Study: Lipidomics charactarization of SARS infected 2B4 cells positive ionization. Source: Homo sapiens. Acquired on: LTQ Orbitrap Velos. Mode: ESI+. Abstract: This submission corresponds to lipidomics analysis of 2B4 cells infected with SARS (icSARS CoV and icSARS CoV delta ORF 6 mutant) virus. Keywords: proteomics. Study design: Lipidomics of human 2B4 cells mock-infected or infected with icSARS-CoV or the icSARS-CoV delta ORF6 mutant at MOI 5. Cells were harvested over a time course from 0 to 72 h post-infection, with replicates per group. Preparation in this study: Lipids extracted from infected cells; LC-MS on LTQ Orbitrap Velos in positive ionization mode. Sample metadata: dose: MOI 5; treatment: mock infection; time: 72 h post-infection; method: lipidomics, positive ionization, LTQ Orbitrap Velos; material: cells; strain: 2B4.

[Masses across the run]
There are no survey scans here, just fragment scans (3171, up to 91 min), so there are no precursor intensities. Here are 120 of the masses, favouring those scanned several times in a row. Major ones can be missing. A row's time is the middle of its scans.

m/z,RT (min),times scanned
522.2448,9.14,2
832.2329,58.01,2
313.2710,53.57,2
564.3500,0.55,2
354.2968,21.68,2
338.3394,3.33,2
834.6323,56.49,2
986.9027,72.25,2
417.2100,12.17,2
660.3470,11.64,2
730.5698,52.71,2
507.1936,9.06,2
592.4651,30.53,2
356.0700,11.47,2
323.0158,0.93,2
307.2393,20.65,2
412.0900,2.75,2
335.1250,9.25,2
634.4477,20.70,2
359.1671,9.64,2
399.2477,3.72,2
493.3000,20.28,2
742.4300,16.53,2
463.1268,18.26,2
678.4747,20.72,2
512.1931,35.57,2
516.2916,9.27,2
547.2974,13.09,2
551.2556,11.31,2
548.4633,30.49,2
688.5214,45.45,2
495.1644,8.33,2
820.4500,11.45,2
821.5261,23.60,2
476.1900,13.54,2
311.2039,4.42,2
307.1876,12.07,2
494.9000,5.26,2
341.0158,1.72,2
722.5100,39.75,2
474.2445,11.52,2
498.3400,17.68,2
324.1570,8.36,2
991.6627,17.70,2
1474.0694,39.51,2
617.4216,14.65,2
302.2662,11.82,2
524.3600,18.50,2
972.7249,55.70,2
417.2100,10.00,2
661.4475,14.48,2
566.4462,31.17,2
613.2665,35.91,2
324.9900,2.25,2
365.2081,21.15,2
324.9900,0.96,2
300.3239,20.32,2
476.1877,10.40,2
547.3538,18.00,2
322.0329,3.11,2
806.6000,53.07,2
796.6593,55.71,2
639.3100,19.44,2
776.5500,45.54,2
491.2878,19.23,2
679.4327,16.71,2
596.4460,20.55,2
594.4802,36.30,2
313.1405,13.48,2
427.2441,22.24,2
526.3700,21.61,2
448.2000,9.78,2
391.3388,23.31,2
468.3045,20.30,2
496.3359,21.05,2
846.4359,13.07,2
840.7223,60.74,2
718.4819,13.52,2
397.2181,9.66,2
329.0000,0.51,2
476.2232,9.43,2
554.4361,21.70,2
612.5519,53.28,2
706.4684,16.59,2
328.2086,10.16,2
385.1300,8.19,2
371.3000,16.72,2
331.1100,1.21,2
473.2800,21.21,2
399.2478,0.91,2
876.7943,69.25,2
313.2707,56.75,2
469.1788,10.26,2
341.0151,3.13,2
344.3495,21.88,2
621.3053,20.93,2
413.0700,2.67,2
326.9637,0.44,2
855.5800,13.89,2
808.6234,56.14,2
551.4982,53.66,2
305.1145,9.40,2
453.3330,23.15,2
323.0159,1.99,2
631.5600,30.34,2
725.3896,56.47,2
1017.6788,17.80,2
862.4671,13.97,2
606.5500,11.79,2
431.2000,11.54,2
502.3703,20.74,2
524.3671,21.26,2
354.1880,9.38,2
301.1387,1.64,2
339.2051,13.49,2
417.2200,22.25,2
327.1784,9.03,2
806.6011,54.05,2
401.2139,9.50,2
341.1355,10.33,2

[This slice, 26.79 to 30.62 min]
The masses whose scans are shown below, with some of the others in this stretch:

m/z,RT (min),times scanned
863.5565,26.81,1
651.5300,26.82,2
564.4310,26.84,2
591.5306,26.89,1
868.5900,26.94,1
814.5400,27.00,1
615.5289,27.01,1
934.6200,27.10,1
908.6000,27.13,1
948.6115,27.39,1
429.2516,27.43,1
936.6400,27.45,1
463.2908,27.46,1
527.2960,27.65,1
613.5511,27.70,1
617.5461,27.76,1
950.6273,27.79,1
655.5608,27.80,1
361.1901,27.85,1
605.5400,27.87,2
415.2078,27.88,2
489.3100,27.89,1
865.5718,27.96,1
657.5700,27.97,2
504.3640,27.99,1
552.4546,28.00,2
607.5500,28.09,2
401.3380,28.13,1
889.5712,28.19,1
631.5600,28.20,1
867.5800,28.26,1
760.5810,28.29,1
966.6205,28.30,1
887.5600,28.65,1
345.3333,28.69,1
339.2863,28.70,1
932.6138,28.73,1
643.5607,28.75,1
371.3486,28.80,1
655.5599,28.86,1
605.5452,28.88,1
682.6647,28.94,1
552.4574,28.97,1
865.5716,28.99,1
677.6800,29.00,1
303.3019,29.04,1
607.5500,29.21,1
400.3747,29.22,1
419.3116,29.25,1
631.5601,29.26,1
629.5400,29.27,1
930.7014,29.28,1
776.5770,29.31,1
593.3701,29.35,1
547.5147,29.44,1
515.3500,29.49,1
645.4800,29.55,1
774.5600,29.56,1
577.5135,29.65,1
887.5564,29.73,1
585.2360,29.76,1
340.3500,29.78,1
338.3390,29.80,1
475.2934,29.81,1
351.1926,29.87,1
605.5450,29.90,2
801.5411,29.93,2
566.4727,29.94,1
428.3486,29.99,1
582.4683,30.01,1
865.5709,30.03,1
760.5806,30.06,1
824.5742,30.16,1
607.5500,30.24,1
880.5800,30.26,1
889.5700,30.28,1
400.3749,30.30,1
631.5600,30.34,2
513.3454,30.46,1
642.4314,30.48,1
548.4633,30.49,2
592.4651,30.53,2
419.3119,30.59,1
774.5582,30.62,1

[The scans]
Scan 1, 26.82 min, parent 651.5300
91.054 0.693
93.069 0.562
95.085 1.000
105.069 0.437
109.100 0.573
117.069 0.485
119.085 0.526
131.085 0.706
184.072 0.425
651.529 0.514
Level 4: C43H71O4+.
Fragment ions: 91.054 C7H7+ | 93.069 C7H9+ | 95.085 C7H11+ | 105.069 C8H9+ | 109.100 C8H13+ | 117.069 C9H9+ | 119.085 C9H11+ | 131.085 C10H11+ | 651.529 precursor

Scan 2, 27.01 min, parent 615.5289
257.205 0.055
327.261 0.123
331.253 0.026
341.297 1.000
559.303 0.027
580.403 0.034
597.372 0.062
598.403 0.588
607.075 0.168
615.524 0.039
Best ion formula, uncertain: C40H71O4+. This scan alone may not settle the call. Some main peaks are unassigned, so the spectrum may be mixed.

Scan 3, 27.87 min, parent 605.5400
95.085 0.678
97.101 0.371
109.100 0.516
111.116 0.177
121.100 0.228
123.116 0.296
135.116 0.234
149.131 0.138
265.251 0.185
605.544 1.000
Low-mass fragments fit 149.131 C11H17+, 135.116 C10H15+, 123.116 C9H15+, 121.100 C9H13+, 111.116 C8H15+, 109.100 C8H13+, 97.101 C7H13+, 95.085 C7H11+. Candidate ion formulas, none certain: C34H73N2O6+ 0.18. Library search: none.

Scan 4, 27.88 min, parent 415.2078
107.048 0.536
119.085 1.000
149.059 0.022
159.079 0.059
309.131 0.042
The ion is C24H31O6+.
Fragment ions: 107.048 C7H7O+ | 119.085 C9H11+ | 159.079 C11H11O+ | 309.131 C16H21O6+

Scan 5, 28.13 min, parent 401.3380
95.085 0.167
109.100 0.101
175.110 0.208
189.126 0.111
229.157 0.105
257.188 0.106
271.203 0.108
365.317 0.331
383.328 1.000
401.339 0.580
The ion is C27H45O2+.
Fragment ions: 95.085 C7H11+ | 109.100 C8H13+ | 175.110 C12H15O+ | 189.126 C13H17O+ | 229.157 C16H21O+ | 257.188 C18H25O+ | 271.203 C19H27O+ | 365.317 C27H41+ loss of 2 H2O | 383.328 C27H43O+ loss of H2O | 401.339 precursor

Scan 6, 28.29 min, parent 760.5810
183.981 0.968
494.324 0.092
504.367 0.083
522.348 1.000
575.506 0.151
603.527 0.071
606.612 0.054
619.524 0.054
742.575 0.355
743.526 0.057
Best ion formula, uncertain: C49H78NO5+. Some main peaks are unassigned, so the spectrum may be mixed.

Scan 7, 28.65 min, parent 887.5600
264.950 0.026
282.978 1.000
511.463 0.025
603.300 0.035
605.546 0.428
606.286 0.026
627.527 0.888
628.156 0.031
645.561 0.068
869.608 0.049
Best ion formula, uncertain: C47H84O13P+. This scan alone may not settle the call.

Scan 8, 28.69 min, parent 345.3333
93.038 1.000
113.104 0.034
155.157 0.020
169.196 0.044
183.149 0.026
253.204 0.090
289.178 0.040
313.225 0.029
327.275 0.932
Best ion formula, uncertain: C21H45O3+. This scan alone may not settle the call. Some main peaks are unassigned, so the spectrum may be mixed.

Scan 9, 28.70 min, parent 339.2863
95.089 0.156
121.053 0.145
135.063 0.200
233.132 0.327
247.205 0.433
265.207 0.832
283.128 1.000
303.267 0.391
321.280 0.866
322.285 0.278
Best ion formula, uncertain: C21H39O3+. Some main peaks are unassigned, so the spectrum may be mixed.

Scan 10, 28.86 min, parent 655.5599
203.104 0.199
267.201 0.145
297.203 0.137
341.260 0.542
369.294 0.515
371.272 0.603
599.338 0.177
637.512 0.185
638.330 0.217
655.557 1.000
The ion is C43H75O4+. This scan alone may not settle the call. Some main peaks are unassigned, so the spectrum may be mixed.

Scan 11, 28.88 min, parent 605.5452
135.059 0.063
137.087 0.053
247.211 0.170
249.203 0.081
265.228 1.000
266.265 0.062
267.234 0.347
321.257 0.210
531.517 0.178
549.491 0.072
The ion is C39H73O4+. This scan alone may not settle the call.

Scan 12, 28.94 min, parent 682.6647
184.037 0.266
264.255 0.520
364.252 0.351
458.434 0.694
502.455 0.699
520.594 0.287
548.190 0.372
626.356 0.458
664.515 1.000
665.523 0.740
Best ion formula, uncertain: C43H88NO4+. Some main peaks are unassigned, so the spectrum may be mixed.

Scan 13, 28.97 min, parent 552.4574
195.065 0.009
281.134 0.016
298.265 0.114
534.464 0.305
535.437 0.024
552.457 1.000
Best ion formula, uncertain: C33H62NO5+. This scan alone may not settle the call.

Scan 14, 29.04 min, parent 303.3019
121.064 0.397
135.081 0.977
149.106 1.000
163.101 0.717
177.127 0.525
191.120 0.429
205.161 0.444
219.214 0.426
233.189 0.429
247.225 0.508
The ion is C22H39+. This scan alone may not settle the call. Some main peaks are unassigned, so the spectrum may be mixed.

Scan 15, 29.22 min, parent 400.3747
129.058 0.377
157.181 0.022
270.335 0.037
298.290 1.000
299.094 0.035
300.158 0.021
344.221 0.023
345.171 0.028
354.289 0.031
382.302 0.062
Best ion formula, uncertain: C24H50NO3+. This scan alone may not settle the call.

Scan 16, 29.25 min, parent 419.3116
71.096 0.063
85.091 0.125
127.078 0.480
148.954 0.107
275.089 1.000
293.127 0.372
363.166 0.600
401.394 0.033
The ion is C26H43O4+. This scan alone may not settle the call. Some main peaks are unassigned, so the spectrum may be mixed.

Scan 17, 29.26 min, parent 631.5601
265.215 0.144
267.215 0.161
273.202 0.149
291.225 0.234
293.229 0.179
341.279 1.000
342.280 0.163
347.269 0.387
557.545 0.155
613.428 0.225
Best ion formula, uncertain: C41H75O4+.

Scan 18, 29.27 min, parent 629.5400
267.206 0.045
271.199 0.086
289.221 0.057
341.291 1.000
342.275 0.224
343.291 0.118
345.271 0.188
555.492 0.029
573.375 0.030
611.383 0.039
Candidate ion formulas, none certain: C36H73N2O6+ 0.15. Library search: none.

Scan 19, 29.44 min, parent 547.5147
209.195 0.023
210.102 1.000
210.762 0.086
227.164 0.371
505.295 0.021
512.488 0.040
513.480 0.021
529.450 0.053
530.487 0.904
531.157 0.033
C35H67N2O2+ fits the precursor's mass; [M+H]+ of C35H66N2O2. Structure not assigned.
Fragment ions: 227.164 C16H21N+• | 530.487 C35H64NO2+ loss of NH3

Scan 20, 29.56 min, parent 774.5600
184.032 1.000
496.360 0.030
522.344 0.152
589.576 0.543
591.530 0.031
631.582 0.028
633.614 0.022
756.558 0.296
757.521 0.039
Best ion formula, uncertain: C42H81NO9P+. This scan alone may not settle the call.

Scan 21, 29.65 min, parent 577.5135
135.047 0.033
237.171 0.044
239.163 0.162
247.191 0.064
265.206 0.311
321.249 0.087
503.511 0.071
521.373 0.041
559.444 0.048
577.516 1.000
Best ion formula, uncertain: C37H69O4+. This scan alone may not settle the call.

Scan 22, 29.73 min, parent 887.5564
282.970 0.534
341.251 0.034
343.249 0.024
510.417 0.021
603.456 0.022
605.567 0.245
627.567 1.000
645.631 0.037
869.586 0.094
Likely the lipid PI 38:4 (C47H83O13P, [M+H]+). This scan alone may not settle the call.
Fragment ions: 627.567 C42H75O3+

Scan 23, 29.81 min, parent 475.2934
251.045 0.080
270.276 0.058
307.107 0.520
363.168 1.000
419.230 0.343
C28H44O4P+; most likely C28H43O4P as [M+H]+. No structure assigned.
Ranked candidates for C28H43O4P [M+H]+: bis(2,4-ditert-butylphenyl) hydrogen phosphate, CC(C)(C)c1ccc(OP(=O)(O)Oc2ccc(C(C)(C)C)cc2C(C)(C)C)c(C(C)(C)C)c1, p=36% | not listed, p=64%
Fragment ions: 251.045 C12H12O4P+ | 307.107 C16H20O4P+ | 363.168 C20H28O4P+ | 419.230 C24H36O4P+ loss of C4H8

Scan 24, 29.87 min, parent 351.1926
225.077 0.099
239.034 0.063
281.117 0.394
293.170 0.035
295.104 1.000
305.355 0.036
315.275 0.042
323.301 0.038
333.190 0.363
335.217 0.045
The ion is C23H27O3+. This scan alone may not settle the call.

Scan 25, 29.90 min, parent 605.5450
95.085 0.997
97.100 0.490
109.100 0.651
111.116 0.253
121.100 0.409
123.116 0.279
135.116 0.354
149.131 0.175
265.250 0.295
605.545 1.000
C39H73O4+; most likely C39H74O5 as [M+H-H2O]+. No structure assigned.
Fragment ions: 95.085 C7H11+ | 97.100 C7H13+ | 109.100 C8H13+ | 111.116 C8H15+ | 121.100 C9H13+ | 123.116 C9H15+ | 135.116 C10H15+ | 149.131 C11H17+ | 265.250 C18H33O+ | 605.545 precursor

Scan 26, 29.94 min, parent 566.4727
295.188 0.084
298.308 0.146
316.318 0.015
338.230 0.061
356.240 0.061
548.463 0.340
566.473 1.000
Best ion formula, uncertain: C34H64NO5+. This scan alone may not settle the call.
Fragment ions: 295.188 C17H27O4+ | 298.308 C19H40NO+ | 316.318 C19H42NO2+ | 338.230 C19H32NO4+ | 356.240 C19H34NO5+ | 548.463 C34H62NO4+ loss of H2O | 566.473 precursor

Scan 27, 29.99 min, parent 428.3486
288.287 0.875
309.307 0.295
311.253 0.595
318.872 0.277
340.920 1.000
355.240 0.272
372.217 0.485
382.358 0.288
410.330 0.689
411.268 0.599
Best ion formula, uncertain: C28H46NO2+. This scan alone may not settle the call. Some main peaks are unassigned, so the spectrum may be mixed.

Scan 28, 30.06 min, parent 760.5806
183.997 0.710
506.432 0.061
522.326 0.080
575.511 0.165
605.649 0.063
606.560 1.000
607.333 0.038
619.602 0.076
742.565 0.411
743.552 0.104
Best ion formula, uncertain: C42H83NO8P+. This scan alone may not settle the call.

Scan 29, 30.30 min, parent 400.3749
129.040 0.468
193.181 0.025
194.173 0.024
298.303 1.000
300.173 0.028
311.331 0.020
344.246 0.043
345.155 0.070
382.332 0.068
Best ion formula, uncertain: C24H50NO3+. Some main peaks are unassigned, so the spectrum may be mixed.

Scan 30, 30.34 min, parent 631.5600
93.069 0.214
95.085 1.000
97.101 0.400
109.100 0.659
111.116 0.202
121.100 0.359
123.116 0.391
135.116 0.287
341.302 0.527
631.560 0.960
C41H75O4+; most likely C41H76O5 as [M+H-H2O]+. No structure assigned. Likely class: Glycerolipids.
Fragment ions: 93.069 C7H9+ | 95.085 C7H11+ | 97.101 C7H13+ | 109.100 C8H13+ | 111.116 C8H15+ | 121.100 C9H13+ | 123.116 C9H15+ | 135.116 C10H15+ | 341.302 C21H41O3+ | 631.560 precursor

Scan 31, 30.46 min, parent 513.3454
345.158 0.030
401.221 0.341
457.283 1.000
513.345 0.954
Best ion formula, uncertain: C32H50O3P+.
Ranked candidates for C32H49O3P [M+H]+: CC(C)COp1oc2c(C(C)(C)C)cc(C(C)(C)C)cc2c2cc(C(C)(C)C)cc(C(C)(C)C)c2o1, p=12% | CCCCOp1oc2c(C(C)(C)C)cc(C(C)(C)C)cc2c2cc(C(C)(C)C)cc(C(C)(C)C)c2o1 (in silico), p=8% | CC(C)COp1oc2c(CC(C)C)cc(CC(C)C)cc2c2cc(CC(C)C)cc(CC(C)C)c2o1, p=4% | not listed, p=76%
Fragment ions: 401.221 C24H34O3P+ | 457.283 C28H42O3P+ loss of C4H8 | 513.345 precursor

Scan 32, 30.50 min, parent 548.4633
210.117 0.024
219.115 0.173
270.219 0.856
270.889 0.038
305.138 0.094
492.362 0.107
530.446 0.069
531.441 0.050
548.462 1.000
Best ion formula, uncertain: C34H62NO4+. This scan alone may not settle the call.
Fragment ions: 219.115 C17H15+ | 270.219 C19H28N+ | 548.462 precursor

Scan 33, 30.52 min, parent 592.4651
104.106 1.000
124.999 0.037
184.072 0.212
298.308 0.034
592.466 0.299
Lipid LPC O-24:1 (C32H66NO6P, [M+H]+); chains and positions are not fixed.
Fragment ions: 104.106 C5H14NO+ | 184.072 C5H15NO4P+ | 592.466 precursor

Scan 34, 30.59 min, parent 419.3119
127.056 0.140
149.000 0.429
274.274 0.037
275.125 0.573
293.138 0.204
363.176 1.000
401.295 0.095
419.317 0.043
The ion is C26H43O4+. This scan alone may not settle the call. Some main peaks are unassigned, so the spectrum may be mixed.

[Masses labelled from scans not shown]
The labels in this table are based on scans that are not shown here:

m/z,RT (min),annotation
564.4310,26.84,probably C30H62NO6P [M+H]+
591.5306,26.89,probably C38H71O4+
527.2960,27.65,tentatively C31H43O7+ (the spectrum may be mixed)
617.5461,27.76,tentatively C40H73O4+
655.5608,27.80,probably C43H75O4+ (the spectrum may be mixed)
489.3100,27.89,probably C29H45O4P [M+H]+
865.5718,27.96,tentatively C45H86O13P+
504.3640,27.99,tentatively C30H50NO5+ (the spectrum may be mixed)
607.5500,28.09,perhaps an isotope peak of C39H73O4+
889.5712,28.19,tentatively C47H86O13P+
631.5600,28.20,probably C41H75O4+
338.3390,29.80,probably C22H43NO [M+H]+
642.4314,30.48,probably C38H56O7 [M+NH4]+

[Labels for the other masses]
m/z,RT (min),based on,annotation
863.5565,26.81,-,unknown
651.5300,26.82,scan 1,C43H71O4+
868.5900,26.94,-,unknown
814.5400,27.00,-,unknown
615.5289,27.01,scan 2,tentatively C40H71O4+ (the spectrum may be mixed)
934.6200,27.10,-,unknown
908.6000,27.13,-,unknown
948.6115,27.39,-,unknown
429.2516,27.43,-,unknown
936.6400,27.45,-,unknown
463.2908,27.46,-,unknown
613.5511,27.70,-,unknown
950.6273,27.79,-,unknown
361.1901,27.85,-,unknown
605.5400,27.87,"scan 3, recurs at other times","unknown (perhaps background, or a peak's tail)"
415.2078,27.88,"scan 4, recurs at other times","C24H31O6+ (perhaps background, or a peak's tail)"
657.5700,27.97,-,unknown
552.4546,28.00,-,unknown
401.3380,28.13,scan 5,C27H45O2+
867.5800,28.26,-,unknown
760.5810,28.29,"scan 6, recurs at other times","tentatively C49H78NO5+ (the spectrum may be mixed) (perhaps background, or a peak's tail)"
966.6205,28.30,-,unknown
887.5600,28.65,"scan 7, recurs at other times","tentatively C47H84O13P+ (perhaps background, or a peak's tail)"
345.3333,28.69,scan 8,tentatively C21H45O3+ (the spectrum may be mixed)
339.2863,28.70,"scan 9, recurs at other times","tentatively C21H39O3+ (the spectrum may be mixed) (perhaps background, or a peak's tail)"
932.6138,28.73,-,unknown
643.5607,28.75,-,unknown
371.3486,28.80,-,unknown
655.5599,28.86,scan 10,probably C43H75O4+ (the spectrum may be mixed)
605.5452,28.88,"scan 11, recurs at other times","probably C39H73O4+ (perhaps background, or a peak's tail)"
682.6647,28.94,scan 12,tentatively C43H88NO4+ (the spectrum may be mixed)
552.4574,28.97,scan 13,tentatively C33H62NO5+
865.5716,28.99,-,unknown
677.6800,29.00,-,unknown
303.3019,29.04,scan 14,probably C22H39+ (the spectrum may be mixed)
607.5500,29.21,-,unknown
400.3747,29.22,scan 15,tentatively C24H50NO3+
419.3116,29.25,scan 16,probably C26H43O4+ (the spectrum may be mixed)
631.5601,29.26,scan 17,tentatively C41H75O4+
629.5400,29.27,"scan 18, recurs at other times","unknown (perhaps background, or a peak's tail)"
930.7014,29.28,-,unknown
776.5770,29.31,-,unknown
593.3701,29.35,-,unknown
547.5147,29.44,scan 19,probably C35H66N2O2 [M+H]+
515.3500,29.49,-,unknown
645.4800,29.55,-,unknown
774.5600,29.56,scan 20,tentatively C42H81NO9P+
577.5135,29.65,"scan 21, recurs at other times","tentatively C37H69O4+ (perhaps background, or a peak's tail)"
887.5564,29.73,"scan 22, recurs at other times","likely PI 38:4, C47H83O13P [M+H]+ (perhaps background, or a peak's tail)"
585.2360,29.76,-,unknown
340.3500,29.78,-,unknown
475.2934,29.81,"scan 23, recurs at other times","probably C28H43O4P [M+H]+ (perhaps background, or a peak's tail)"
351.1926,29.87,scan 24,probably C23H27O3+
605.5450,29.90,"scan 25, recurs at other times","probably C39H74O5 [M+H-H2O]+ (perhaps background, or a peak's tail)"
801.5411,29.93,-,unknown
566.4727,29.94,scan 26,tentatively C34H64NO5+
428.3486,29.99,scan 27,tentatively C28H46NO2+ (the spectrum may be mixed)
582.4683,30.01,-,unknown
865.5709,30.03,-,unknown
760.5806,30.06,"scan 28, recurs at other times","tentatively C42H83NO8P+ (perhaps background, or a peak's tail)"
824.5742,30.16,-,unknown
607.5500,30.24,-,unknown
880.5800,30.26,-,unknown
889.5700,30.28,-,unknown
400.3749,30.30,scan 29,tentatively C24H50NO3+ (the spectrum may be mixed)
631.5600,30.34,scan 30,probably C41H76O5 [M+H-H2O]+
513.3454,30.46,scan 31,tentatively C32H50O3P+
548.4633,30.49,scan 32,tentatively C34H62NO4+
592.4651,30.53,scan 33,"LPC O-24:1, C32H66NO6P [M+H]+"
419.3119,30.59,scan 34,probably C26H43O4+ (the spectrum may be mixed)
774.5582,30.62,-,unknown